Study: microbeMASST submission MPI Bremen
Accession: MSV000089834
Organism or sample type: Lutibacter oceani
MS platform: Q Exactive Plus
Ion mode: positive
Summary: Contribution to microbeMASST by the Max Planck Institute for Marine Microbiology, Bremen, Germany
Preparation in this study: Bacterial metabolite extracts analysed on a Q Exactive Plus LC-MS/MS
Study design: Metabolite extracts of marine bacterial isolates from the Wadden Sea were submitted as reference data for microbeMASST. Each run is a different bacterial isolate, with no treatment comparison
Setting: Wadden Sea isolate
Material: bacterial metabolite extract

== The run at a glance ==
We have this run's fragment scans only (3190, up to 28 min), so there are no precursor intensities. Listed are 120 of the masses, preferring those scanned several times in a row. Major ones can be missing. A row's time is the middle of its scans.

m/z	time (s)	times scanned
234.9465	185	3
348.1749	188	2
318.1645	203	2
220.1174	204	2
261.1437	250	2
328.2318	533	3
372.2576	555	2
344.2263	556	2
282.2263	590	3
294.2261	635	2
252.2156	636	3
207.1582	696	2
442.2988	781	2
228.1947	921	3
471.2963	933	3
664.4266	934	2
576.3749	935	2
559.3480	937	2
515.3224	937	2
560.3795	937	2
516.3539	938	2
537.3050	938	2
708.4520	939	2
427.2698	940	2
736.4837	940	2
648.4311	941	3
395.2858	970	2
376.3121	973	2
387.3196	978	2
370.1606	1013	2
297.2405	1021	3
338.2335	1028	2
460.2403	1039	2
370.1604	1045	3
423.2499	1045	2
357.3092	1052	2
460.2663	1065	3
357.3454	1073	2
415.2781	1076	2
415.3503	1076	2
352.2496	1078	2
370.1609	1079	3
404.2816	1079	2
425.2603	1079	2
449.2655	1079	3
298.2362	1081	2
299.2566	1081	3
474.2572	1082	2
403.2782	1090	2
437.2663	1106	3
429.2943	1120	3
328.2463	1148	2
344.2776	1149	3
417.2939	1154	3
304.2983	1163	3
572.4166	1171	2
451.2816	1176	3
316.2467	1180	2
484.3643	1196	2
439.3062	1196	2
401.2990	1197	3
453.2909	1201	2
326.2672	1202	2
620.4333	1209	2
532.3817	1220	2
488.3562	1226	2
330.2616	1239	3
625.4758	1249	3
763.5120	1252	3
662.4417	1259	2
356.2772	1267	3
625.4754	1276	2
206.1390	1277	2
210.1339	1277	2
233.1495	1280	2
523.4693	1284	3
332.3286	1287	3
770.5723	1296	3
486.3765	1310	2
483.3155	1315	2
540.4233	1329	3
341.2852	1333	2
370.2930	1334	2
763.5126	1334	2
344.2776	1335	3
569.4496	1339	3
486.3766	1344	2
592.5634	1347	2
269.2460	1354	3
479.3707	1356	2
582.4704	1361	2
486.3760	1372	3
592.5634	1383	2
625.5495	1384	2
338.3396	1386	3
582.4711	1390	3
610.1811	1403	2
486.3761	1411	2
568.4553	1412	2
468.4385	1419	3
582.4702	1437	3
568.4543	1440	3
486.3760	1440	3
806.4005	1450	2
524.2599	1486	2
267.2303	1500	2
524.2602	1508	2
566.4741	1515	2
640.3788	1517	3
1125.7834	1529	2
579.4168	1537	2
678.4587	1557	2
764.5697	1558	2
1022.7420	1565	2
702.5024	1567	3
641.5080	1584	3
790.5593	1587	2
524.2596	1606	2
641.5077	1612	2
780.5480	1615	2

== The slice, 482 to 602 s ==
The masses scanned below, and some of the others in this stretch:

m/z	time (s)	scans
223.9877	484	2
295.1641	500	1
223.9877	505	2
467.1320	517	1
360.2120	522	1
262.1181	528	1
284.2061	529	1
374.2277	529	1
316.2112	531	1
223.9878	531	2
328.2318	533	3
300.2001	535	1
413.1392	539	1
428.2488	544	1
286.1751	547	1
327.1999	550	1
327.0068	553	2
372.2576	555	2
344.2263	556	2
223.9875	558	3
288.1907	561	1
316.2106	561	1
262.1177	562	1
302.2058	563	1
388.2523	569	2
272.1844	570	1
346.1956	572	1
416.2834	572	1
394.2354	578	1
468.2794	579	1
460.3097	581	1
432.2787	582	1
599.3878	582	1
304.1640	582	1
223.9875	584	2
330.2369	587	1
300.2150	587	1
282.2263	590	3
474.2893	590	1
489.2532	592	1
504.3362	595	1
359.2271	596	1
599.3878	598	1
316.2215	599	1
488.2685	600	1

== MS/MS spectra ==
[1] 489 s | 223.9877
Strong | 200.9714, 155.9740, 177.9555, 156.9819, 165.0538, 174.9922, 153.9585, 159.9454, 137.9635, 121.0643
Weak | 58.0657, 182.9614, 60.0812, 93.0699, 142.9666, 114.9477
Likely inorganic or metal-containing ion. Confidence 0.80.

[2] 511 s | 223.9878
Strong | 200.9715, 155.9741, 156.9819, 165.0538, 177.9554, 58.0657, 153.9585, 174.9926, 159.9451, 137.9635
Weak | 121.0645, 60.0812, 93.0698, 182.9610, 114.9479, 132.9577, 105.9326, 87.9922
Likely inorganic or metal-containing ion. Confidence 0.80.

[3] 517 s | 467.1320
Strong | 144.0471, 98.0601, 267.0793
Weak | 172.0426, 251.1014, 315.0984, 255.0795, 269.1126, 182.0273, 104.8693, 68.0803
Ranked ion formulas (unconfirmed): C17H27N2O11S+, score 0.13. By mass alone: 98.0601 C5H8NO+.

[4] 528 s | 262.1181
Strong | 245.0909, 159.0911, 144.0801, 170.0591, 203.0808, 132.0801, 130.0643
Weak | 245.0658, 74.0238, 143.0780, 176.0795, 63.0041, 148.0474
[M+H]+ of Trp-gly (C13H15N3O3); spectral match. O=C(O)CNC(=O)C(N)Cc1c[nH]c2ccccc12. Class: Carboxylic acids and derivatives.
Assigned peaks: 74.0238 C2H4NO2+; 130.0643 C9H8N+ indolylmethyl (quinolinium); 132.0801 C9H10N+; 144.0801 C10H10N+; 159.0911 C10H11N2+ tryptophan immonium; 170.0591 C11H8NO+ loss of C2H8N2O2; 203.0808 C11H11N2O2+ loss of C2H5NO; 245.0909 C13H13N2O3+ loss of NH3

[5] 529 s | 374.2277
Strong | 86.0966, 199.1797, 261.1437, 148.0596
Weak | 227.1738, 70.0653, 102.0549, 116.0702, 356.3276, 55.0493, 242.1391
C17H32N3O6+; most likely C17H31N3O6 as [M+H]+. No structure assigned. Confidence 1.00.
Structure candidates for C17H31N3O6 [M+H]+, most likely first: 0.06 Ile-Ile-Glu, CCC(C)C(N)C(=O)NC(C(=O)NC(CCC(=O)O)C(=O)O)C(C)CC; 0.06 Leu-Leu-Glu, CC(C)CC(N)C(=O)NC(CC(C)C)C(=O)NC(CCC(=O)O)C(=O)O; 0.05 Ile-Leu-Glu, CCC(C)C(N)C(=O)NC(CC(C)C)C(=O)NC(CCC(=O)O)C(=O)O; 0.83 other
Assigned peaks: 86.0966 C5H12N+; 148.0596 C5H10NO4+; 199.1797 C11H23N2O+; 261.1437 C11H21N2O5+

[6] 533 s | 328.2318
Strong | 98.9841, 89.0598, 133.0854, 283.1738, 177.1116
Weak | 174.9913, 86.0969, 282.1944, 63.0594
Best ion formula, uncertain: C14H34NO7+. Confidence 0.67.
Assigned peaks: 89.0598 C4H9O2+; 133.0854 C6H13O3+; 177.1116 C8H17O4+; 283.1738 C12H27O7+ loss of C2H7N

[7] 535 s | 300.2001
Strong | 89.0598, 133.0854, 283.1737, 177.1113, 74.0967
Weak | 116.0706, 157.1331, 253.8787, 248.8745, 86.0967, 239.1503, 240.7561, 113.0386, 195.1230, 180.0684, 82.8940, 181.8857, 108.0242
C12H26O7, seen as [M+NH4]+; assigned to Hexaethylene glycol, OCCOCCOCCOCCOCCOCCO. Confidence 0.93. Class: Organooxygen compounds.
Structure candidates for C12H26O7 [M+NH4]+, most likely first: 0.93 Hexaethylene glycol, OCCOCCOCCOCCOCCOCCO; 0.07 other
Assigned peaks: 89.0598 C4H9O2+; 133.0854 C6H13O3+; 283.1737 C12H27O7+ loss of NH3

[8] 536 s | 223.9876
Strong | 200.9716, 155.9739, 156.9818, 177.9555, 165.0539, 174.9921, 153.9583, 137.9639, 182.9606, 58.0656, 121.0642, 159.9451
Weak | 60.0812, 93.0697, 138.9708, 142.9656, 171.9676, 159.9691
Likely inorganic or metal-containing ion. Confidence 0.80.

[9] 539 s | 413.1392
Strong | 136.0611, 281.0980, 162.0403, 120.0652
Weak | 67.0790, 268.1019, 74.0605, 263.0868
C15H20N6O8, seen as [M+H]+. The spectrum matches N6-Threonylcarbamoyladenosine, CC(O)C(NC(=O)Nc1ncnc2c1ncn2C1OC(CO)C(O)C1O)C(=O)O (MSI level 2). Belongs to Purine nucleosides.
Assigned peaks: 74.0605 C3H8NO+; 120.0652 C4H10NO3+

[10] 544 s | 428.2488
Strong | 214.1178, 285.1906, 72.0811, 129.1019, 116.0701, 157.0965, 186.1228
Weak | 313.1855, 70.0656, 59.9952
Tentatively CC(C)C(NC(=O)CN)C(=O)NCC(=O)NC(C(=O)N1CCCC1C(=O)O)C(C)C or a related isomer (C19H33N5O6, [M+H]+). Confidence 0.57. Class: Polypeptides.
Assigned peaks: 70.0656 C4H8N+; 72.0811 C4H10N+; 116.0701 C5H10NO2+; 129.1019 C6H13N2O+; 157.0965 C7H13N2O2+; 186.1228 C8H16N3O2+; 214.1178 C9H16N3O3+; 285.1906 C13H25N4O3+; 313.1855 C14H25N4O4+

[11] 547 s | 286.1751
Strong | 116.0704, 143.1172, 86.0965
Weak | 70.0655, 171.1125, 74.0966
C13H24N3O4+; most likely C13H23N3O4 as [M+H]+. No structure assigned. Confidence 0.98. Class: Carboxylic acids and derivatives.
Structure candidates for C13H23N3O4 [M+H]+, most likely first: 0.14 Gly-Leu-Pro, CC(C)CC(NC(=O)CN)C(=O)N1CCCC1C(=O)O; 0.09 Ala-Val-Pro, CC(N)C(=O)NC(C(=O)N1CCCC1C(=O)O)C(C)C; 0.06 Gly-Ile-Pro, CCC(C)C(NC(=O)CN)C(=O)N1CCCC1C(=O)O; 0.06 CC(C)CC(N)C(=O)NCC(=O)N1CCCC1C(=O)O; 0.03 Val-Ala-Pro, CC(NC(=O)C(N)C(C)C)C(=O)N1CCCC1C(=O)O; 0.62 other
Assigned peaks: 70.0655 C4H8N+; 86.0965 C5H12N+; 116.0704 C5H10NO2+; 143.1172 C7H15N2O+; 171.1125 C8H15N2O2+

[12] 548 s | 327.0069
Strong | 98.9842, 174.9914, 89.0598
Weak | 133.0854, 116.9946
Best ion formula, uncertain: C9H19Cl3O4P+.

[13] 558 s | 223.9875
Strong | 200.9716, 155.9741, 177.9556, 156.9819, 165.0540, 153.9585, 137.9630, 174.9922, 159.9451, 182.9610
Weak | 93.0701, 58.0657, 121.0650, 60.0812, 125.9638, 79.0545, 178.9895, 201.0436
Likely inorganic or metal-containing ion. Confidence 0.80.

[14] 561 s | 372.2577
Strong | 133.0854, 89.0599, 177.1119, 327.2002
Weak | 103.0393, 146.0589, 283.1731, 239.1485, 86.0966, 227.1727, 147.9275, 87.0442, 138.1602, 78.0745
C16H38NO8+; most likely C16H34O8 as [M+NH4]+. No structure assigned. Confidence 0.86. Class: Organooxygen compounds.
Assigned peaks: 89.0599 C4H9O2+; 103.0393 C4H7O3+; 133.0854 C6H13O3+; 177.1119 C8H17O4+; 327.2002 C14H31O8+ loss of C2H7N

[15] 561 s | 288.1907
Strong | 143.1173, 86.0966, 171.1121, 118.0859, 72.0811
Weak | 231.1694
C13H26N3O4+; most likely C13H25N3O4 as [M+H]+. No structure assigned. Confidence 0.99.
Structure candidates for C13H25N3O4 [M+H]+, most likely first: 0.23 Gly-Ile-Val, CCC(C)C(NC(=O)CN)C(=O)NC(C(=O)O)C(C)C; 0.07 Gly-Leu-Val, CC(C)CC(NC(=O)CN)C(=O)NC(C(=O)O)C(C)C; 0.70 other
Assigned peaks: 72.0811 C4H10N+; 86.0966 C5H12N+; 118.0859 C5H12NO2+; 143.1173 C7H15N2O+; 171.1121 C8H15N2O2+

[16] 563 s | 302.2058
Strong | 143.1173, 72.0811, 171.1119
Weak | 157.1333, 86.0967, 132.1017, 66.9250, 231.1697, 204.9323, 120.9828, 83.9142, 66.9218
C14H28N3O4+; most likely C14H27N3O4 as [M+H]+. No structure assigned. Confidence 0.98.
Structure candidates for C14H27N3O4 [M+H]+, most likely first: 0.18 Ala-Val-Ile, CCC(C)C(NC(=O)C(NC(=O)C(C)N)C(C)C)C(=O)O; 0.12 Ala-Val-Leu, CC(C)CC(NC(=O)C(NC(=O)C(C)N)C(C)C)C(=O)O; 0.70 other
Assigned peaks: 72.0811 C4H10N+; 86.0967 C5H12N+; 132.1017 C6H14NO2+; 143.1173 C7H15N2O+; 157.1333 C8H17N2O+; 171.1119 C8H15N2O2+

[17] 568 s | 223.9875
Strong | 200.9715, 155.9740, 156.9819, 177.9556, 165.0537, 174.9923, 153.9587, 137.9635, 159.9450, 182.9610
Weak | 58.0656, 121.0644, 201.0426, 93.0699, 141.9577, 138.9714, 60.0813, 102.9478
Likely inorganic or metal-containing ion. Confidence 0.80.

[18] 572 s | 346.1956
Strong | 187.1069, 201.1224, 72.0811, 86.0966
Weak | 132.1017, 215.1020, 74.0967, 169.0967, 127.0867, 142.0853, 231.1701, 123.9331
C15H28N3O6+; most likely C15H27N3O6 as [M+H]+. No structure assigned. Confidence 0.96. Class: Polypeptides.
Structure candidates for C15H27N3O6 [M+H]+, most likely first: 0.04 Asp-Val-Ile, CCC(C)C(NC(=O)C(NC(=O)C(N)CC(=O)O)C(C)C)C(=O)O; 0.04 Asp-Val-Leu, CC(C)CC(NC(=O)C(NC(=O)C(N)CC(=O)O)C(C)C)C(=O)O; 0.04 Val-Asp-Ile, CCC(C)C(NC(=O)C(CC(=O)O)NC(=O)C(N)C(C)C)C(=O)O; 0.88 other
Assigned peaks: 72.0811 C4H10N+; 74.0967 C4H12N+; 86.0966 C5H12N+; 132.1017 C6H14NO2+; 187.1069 C8H15N2O3+; 201.1224 C9H17N2O3+; 215.1020 C9H15N2O4+

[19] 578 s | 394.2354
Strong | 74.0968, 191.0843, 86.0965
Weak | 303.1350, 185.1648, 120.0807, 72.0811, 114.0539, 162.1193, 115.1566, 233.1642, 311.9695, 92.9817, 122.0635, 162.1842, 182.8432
Ranked ion formulas (unconfirmed): C17H36N3O5S+, score 0.53. The first would be C17H35N3O5S as [M+H]+. If C17H36N3O5S+: fragment formulas: 185.1648 C10H21N2O+, 120.0807 C8H10N+, 86.0965 C5H12N+, 74.0968 C4H12N+, 72.0811 C4H10N+.

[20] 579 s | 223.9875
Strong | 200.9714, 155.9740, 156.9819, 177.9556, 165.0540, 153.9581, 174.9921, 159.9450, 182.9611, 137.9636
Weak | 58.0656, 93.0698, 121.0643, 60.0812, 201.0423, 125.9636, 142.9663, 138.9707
Likely inorganic or metal-containing ion. Confidence 0.80.

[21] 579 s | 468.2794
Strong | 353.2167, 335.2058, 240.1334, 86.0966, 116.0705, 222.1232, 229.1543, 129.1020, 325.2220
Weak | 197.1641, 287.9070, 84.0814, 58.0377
Best ion formula, uncertain: C22H38N5O6+. Confidence 0.89.
Assigned peaks: 84.0814 C5H10N+; 86.0966 C5H12N+; 116.0705 C5H10NO2+; 129.1020 C6H13N2O+; 197.1641 C11H21N2O+; 222.1232 C11H16N3O2+; 229.1543 C11H21N2O3+; 240.1334 C11H18N3O3+; 325.2220 C16H29N4O3+; 335.2058 C17H27N4O3+; 353.2167 C17H29N4O4+

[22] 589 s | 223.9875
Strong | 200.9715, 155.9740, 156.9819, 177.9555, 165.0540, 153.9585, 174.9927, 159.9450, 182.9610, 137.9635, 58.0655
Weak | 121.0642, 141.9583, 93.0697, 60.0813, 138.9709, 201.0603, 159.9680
Likely inorganic or metal-containing ion. Confidence 0.80.

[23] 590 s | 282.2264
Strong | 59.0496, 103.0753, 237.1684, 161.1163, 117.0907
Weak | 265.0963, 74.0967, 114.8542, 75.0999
C13H32NO5+; most likely C13H28O5 as [M+NH4]+. No structure assigned. Confidence 0.70. Class: Organooxygen compounds.
Assigned peaks: 59.0496 C3H7O+; 103.0753 C5H11O2+; 117.0907 C6H13O2+; 237.1684 C11H25O5+ loss of C2H7N

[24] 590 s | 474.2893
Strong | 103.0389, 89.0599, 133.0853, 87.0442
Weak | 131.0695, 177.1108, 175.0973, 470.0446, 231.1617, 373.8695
C20H44NO11+; most likely C20H40O11 as [M+NH4]+. No structure assigned. Confidence 0.95.
Structure candidates for C20H40O11 [M+NH4]+, most likely first: 0.19 CCOC(=O)COCCOCCOCCOCCOCCOCCOCCOCCO (in silico); 0.81 other
Assigned peaks: 87.0442 C4H7O2+; 89.0599 C4H9O2+; 103.0389 C4H7O3+; 131.0695 C6H11O3+; 133.0853 C6H13O3+

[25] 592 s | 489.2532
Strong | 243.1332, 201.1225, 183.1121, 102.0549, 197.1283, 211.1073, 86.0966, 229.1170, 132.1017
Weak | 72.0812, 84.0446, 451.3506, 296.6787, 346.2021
C21H37N4O9+; most likely C21H36N4O9 as [M+H]+. No structure assigned. Confidence 0.98.
Assigned peaks: 72.0812 C4H10N+; 84.0446 C4H6NO+; 86.0966 C5H12N+; 102.0549 C4H8NO2+; 132.1017 C6H14NO2+; 183.1121 C9H15N2O2+; 197.1283 C10H17N2O2+; 201.1225 C9H17N2O3+; 211.1073 C10H15N2O3+; 229.1170 C10H17N2O4+; 243.1332 C11H19N2O4+

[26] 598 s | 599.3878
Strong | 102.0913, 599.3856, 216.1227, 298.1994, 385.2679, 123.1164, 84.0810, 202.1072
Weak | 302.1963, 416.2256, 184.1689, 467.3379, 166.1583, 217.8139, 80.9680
Ranked ion formulas (unconfirmed): C31H55N2O9+, score 0.36. By mass alone: 123.1164 C9H15+, 102.0913 C5H12NO+, 84.0810 C5H10N+.

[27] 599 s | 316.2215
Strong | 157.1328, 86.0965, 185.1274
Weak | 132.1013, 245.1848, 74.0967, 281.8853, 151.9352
C15H30N3O4+; most likely C15H29N3O4 as [M+H]+. No structure assigned. Confidence 0.99.
Structure candidates for C15H29N3O4 [M+H]+, most likely first: 0.08 Ala-Ile-Ile, CCC(C)C(NC(=O)C(NC(=O)C(C)N)C(C)CC)C(=O)O; 0.06 Ala-Ile-Leu, CCC(C)C(NC(=O)C(C)N)C(=O)NC(CC(C)C)C(=O)O; 0.05 Ala-Leu-Ile, CCC(C)C(NC(=O)C(CC(C)C)NC(=O)C(C)N)C(=O)O; 0.03 Ala-Leu-Leu, CC(C)CC(NC(=O)C(CC(C)C)NC(=O)C(C)N)C(=O)O; 0.78 other
Assigned peaks: 86.0965 C5H12N+; 157.1328 C8H17N2O+; 185.1274 C9H17N2O2+

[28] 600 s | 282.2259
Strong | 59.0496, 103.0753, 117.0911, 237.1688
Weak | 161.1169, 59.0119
C13H32NO5+; most likely C13H28O5 as [M+NH4]+. No structure assigned. Confidence 0.70. Class: Organooxygen compounds.
Assigned peaks: 59.0496 C3H7O+; 103.0753 C5H11O2+; 117.0911 C6H13O2+; 237.1688 C11H25O5+ loss of C2H7N

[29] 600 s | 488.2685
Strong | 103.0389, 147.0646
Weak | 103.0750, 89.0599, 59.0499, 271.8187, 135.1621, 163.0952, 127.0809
C20H42NO12+; most likely C20H38O12 as [M+NH4]+. No structure assigned. Confidence 0.85. Class: Carboxylic acids and derivatives.
Structure candidates for C20H38O12 [M+NH4]+, most likely first: 0.15 CCOC(=O)COCCOCCOCCOCCOCCOCCOCCOCC(=O)O (in silico); 0.13 COC(=O)CCOCCOCCOCCOCCOCCOCCOCCOCC(=O)O; 0.04 COC(=O)COCCOCCOCCOCCOCCOCCOCCOCC(=O)OC; 0.03 CC(=O)OCCOCCOCCOCCOCCOCCOCCOCCOCC(=O)O; 0.65 other
Assigned peaks: 59.0499 C3H7O+; 89.0599 C4H9O2+; 103.0389 C4H7O3+; 103.0750 C5H11O2+; 147.0646 C6H11O4+

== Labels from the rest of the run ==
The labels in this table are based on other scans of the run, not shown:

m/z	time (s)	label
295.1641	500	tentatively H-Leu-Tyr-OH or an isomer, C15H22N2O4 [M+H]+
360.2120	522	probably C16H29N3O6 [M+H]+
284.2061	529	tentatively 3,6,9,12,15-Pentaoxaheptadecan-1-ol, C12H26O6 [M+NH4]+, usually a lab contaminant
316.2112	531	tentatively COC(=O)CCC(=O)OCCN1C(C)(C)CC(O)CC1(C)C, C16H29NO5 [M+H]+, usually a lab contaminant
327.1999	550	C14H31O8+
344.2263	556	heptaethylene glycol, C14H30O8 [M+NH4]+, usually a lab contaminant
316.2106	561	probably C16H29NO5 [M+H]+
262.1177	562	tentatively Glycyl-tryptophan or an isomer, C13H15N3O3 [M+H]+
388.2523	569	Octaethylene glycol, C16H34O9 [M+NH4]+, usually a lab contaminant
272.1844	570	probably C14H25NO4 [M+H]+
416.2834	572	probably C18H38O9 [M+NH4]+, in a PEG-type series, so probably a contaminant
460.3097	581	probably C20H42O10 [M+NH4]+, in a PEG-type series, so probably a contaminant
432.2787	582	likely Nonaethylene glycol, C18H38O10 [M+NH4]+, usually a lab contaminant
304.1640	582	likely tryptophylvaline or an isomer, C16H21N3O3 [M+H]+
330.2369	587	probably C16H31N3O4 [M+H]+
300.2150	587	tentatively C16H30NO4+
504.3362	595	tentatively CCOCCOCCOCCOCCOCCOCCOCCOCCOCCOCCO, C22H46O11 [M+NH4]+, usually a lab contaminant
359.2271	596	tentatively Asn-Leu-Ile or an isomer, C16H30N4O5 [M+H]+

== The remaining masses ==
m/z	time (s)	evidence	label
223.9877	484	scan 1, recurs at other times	probably an inorganic or metal-containing ion (perhaps background, or a peak's tail)
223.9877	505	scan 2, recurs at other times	probably an inorganic or metal-containing ion (perhaps background, or a peak's tail)
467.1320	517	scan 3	not assigned
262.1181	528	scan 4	putatively Trp-gly, C13H15N3O3 [M+H]+
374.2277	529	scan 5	probably C17H31N3O6 [M+H]+
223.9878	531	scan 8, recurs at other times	probably an inorganic or metal-containing ion (perhaps background, or a peak's tail)
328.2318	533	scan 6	tentatively C14H34NO7+, in a PEG-type series, so probably a contaminant
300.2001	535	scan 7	Hexaethylene glycol, C12H26O7 [M+NH4]+, usually a lab contaminant
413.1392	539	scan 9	putatively N6-Threonylcarbamoyladenosine, C15H20N6O8 [M+H]+
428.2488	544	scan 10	tentatively CC(C)C(NC(=O)CN)C(=O)NCC(=O)NC(C(=O)N1CCCC1C(=O)O)C(C)C or an isomer, C19H33N5O6 [M+H]+
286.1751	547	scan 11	probably C13H23N3O4 [M+H]+
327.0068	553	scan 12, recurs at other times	tentatively C9H19Cl3O4P+ (perhaps background, or a peak's tail)
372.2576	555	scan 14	probably C16H34O8 [M+NH4]+, in a PEG-type series, so probably a contaminant
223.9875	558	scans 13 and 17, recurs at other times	probably an inorganic or metal-containing ion (perhaps background, or a peak's tail)
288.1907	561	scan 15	probably C13H25N3O4 [M+H]+
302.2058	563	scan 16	probably C14H27N3O4 [M+H]+
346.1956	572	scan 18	probably C15H27N3O6 [M+H]+
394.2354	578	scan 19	not assigned
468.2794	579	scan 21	tentatively C22H38N5O6+
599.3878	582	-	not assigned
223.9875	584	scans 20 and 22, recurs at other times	probably an inorganic or metal-containing ion (perhaps background, or a peak's tail)
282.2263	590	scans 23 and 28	probably C13H28O5 [M+NH4]+
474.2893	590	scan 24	probably C20H40O11 [M+NH4]+, in a PEG-type series, so probably a contaminant
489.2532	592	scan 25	probably C21H36N4O9 [M+H]+
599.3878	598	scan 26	not assigned
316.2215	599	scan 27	probably C15H29N3O4 [M+H]+
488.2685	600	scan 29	probably C20H38O12 [M+NH4]+